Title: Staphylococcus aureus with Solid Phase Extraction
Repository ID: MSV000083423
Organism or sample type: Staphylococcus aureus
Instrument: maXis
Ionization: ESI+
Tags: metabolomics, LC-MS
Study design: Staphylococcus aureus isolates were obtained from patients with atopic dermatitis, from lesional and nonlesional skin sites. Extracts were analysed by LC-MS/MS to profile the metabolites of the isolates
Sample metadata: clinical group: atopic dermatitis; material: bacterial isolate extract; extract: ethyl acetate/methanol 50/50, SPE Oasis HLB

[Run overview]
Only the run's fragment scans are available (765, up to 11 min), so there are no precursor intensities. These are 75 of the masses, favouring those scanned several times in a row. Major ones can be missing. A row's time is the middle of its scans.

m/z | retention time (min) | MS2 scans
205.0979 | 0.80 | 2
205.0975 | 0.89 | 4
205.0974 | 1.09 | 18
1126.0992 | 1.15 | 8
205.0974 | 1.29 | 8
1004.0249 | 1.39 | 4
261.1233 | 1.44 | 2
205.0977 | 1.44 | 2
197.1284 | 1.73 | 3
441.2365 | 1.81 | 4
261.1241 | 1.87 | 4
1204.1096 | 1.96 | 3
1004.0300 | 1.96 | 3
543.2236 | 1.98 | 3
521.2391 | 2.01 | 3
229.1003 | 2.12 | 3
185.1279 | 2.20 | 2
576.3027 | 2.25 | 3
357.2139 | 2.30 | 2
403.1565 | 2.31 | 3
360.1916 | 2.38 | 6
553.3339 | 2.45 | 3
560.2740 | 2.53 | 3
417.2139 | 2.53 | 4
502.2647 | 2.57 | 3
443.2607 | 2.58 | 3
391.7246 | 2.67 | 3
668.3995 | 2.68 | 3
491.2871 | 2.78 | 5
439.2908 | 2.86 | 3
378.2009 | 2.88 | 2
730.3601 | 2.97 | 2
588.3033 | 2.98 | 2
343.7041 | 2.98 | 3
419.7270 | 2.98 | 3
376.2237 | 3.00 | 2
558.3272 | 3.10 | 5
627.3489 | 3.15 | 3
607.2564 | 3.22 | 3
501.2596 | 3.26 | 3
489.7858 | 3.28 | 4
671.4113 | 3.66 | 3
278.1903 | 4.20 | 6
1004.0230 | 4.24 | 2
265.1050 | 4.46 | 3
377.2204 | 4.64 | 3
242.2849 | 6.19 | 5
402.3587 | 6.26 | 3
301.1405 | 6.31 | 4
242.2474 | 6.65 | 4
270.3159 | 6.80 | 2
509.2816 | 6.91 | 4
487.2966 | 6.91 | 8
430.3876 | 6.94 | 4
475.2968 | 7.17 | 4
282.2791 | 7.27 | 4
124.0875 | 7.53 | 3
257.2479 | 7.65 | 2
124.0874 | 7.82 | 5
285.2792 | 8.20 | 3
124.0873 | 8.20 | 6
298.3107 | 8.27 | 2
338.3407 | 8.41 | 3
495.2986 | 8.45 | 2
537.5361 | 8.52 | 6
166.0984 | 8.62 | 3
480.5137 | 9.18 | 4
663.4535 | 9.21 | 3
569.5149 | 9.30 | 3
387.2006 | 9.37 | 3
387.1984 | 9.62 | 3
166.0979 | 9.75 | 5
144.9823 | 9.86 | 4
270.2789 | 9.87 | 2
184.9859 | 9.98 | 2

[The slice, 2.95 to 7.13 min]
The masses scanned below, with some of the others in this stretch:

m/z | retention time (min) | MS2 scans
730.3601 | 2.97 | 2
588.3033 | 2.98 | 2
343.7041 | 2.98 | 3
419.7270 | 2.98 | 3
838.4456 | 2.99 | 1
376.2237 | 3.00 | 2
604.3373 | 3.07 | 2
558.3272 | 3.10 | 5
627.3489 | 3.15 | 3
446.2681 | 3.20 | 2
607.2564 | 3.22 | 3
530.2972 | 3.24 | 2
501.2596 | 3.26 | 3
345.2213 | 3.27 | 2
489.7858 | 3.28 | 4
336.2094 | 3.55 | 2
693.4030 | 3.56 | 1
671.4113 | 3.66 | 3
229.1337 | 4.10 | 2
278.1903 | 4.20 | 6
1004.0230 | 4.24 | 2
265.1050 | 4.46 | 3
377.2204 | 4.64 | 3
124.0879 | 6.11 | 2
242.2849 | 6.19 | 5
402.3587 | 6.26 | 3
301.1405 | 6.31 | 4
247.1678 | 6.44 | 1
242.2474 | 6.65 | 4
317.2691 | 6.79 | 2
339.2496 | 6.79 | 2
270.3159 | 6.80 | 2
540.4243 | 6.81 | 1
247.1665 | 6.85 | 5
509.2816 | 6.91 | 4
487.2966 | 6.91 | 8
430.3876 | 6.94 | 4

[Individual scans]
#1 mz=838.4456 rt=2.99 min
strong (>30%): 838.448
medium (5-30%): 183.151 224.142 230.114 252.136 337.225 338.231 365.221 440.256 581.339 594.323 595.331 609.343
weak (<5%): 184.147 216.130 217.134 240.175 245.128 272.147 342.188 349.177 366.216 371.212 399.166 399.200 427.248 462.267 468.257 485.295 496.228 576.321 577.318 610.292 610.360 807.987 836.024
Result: C41H60N9O10+; most likely C41H59N9O10 as [M+H]+. No structure assigned. (p = 0.94). Class: Peptidomimetics.
Ranked candidates for C41H59N9O10 [M+H]+: CCC(C)C(NC(=O)C1CCCN1C(=O)CNC(=O)C1CCCN1C(=O)C(Cc1ccccc1)NC(=O)C1CCCN1)C(=O)N1CCCC1C(=O)NC(CC(N)=O)C(=O)O 52% | CC(C)CC(NC(=O)C1CCCN1C(=O)CNC(=O)C1CCCN1C(=O)C(Cc1ccccc1)NC(=O)C1CCCN1)C(=O)N1CCCC1C(=O)NC(CC(N)=O)C(=O)O (in silico) 5% | other 43%
Assigned peaks: 217.134 C13H17N2O+ | 224.142 C16H18N+ | 838.448 precursor

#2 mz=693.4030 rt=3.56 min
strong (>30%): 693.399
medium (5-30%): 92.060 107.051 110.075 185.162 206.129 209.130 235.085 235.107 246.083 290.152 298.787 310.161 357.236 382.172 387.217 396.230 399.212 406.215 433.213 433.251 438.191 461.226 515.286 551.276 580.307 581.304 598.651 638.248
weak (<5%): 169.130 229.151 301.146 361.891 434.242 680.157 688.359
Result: Formula only (level 4): C40H49FN8O2, [M+H]+.
Assigned peaks: 107.051 C4H8FO2+ | 382.172 C25H21FN3+ | 551.276 C34H36FN4O2+ | 580.307 C35H39FN5O2+ | 693.399 precursor

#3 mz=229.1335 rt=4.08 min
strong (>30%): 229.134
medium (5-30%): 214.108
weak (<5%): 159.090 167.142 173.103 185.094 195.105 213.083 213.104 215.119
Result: C14H17N2O+; most likely C14H16N2O as [M+H]+. No structure assigned. (p = 0.85).
Ranked candidates for C14H16N2O [M+H]+: 7-methoxy-1,2,3,4-tetrahydroacridin-9-amine, COc1ccc2nc3c(c(N)c2c1)CCCC3 18% | other 82%
Assigned peaks: 159.090 C10H11N2+ (loss of C4H6O) | 185.094 C13H13O+ (loss of CH4N2) | 213.104 C13H13N2O+ (loss of CH4) | 215.119 C13H15N2O+ (loss of CH2) | 229.134 precursor

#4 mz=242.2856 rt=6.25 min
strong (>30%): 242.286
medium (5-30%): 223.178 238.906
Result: Tentative composition C16H36N+. A better scan would help confirm this.

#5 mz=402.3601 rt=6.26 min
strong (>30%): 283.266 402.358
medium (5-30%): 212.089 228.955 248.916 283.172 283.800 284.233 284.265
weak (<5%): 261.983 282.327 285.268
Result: Tentative composition C23H48NO4+. A better scan would help confirm this. Some main peaks are unassigned, so the spectrum may be mixed.

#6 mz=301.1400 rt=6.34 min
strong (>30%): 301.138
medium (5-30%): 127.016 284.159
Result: Tentative composition C16H22NaO4+. A better scan would help confirm this.

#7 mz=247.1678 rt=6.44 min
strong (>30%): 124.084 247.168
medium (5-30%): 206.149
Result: Tentative composition C12H19N6+. A better scan would help confirm this.

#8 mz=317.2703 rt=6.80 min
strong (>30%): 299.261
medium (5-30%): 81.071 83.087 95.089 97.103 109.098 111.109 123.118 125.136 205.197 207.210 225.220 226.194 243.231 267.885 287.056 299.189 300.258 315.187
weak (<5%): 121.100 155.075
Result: The ion is C18H37O4+. A better scan would help confirm this.

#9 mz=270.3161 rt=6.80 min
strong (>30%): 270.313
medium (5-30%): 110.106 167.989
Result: Tentative composition C18H40N+. A better scan would help confirm this.

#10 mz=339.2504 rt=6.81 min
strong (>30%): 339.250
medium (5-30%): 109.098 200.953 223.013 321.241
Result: Tentatively the lipid MG 15:0 (C18H36O4, [M+Na]+). Another ion of the same compound would help confirm this. (p = 0.53).
Assigned peaks: 321.241 C18H34NaO3+ (loss of H2O) | 339.250 precursor

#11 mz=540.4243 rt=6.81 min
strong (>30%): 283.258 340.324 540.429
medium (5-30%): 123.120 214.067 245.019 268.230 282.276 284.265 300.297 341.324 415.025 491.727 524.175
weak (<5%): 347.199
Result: Tentative composition C31H58NO6+. A better scan would help confirm this.

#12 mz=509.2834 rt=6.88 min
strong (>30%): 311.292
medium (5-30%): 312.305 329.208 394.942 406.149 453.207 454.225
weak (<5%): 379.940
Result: Tentative composition C29H43NaO4P+. Another ion of the same compound would help confirm this.

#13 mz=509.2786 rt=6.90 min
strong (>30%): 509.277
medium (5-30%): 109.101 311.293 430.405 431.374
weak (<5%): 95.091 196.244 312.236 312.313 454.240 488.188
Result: Tentative composition C29H43NaO4P+. Another ion of the same compound would help confirm this.

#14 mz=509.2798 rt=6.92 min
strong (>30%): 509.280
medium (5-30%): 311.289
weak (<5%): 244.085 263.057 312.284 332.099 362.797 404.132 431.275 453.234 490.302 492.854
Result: Tentative composition C29H43NaO4P+. Another ion of the same compound would help confirm this.

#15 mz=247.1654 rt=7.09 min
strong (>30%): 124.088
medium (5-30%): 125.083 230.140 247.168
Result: The ion is C12H19N6+. A better scan would help confirm this.

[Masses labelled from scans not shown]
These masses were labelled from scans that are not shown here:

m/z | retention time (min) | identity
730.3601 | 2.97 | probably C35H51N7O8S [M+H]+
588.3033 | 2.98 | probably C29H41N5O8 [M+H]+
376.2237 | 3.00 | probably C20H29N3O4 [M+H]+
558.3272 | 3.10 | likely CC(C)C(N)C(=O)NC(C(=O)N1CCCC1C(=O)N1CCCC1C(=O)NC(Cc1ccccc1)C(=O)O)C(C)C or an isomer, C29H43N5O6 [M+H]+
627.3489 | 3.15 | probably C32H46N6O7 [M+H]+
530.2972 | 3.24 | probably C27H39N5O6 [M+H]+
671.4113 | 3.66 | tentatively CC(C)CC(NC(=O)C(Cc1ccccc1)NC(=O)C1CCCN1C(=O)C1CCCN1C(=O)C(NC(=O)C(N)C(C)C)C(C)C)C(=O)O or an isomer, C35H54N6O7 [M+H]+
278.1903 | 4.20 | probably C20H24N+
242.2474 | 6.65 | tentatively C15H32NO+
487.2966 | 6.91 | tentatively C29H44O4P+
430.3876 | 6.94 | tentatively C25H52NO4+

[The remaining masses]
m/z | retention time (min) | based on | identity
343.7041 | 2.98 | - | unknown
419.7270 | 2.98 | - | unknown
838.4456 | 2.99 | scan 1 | probably C41H59N9O10 [M+H]+
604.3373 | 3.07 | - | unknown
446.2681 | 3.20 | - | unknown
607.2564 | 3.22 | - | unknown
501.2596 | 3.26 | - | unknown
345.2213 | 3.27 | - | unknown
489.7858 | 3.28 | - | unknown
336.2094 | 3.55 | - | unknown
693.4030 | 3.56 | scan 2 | probably C40H49FN8O2 [M+H]+
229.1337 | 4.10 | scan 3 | probably C14H16N2O [M+H]+
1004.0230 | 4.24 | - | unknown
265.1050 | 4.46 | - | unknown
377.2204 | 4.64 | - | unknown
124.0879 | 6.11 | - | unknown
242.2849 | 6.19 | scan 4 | tentatively C16H36N+
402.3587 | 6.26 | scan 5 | tentatively C23H48NO4+ (the spectrum may be mixed)
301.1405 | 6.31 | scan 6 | tentatively C16H22NaO4+
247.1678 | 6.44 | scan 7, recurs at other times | tentatively C12H19N6+ (perhaps background, or a peak's tail)
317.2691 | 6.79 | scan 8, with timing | probably [M+H]+ of the molecule that gives 339.2496 (tentatively MG 15:0)
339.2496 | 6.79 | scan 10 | tentatively MG 15:0, C18H36O4 [M+Na]+
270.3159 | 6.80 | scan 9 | tentatively C18H40N+
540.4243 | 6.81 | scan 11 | tentatively C31H58NO6+
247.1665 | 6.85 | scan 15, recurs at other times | probably C12H19N6+ (perhaps background, or a peak's tail)
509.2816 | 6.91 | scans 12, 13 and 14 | tentatively C29H43NaO4P+

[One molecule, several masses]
- At 6.79 min, 2 masses probably come from one molecule, tentatively MG 15:0 (C18H36O4): 339.2496 [M+Na]+ and 317.2691 [M+H]+.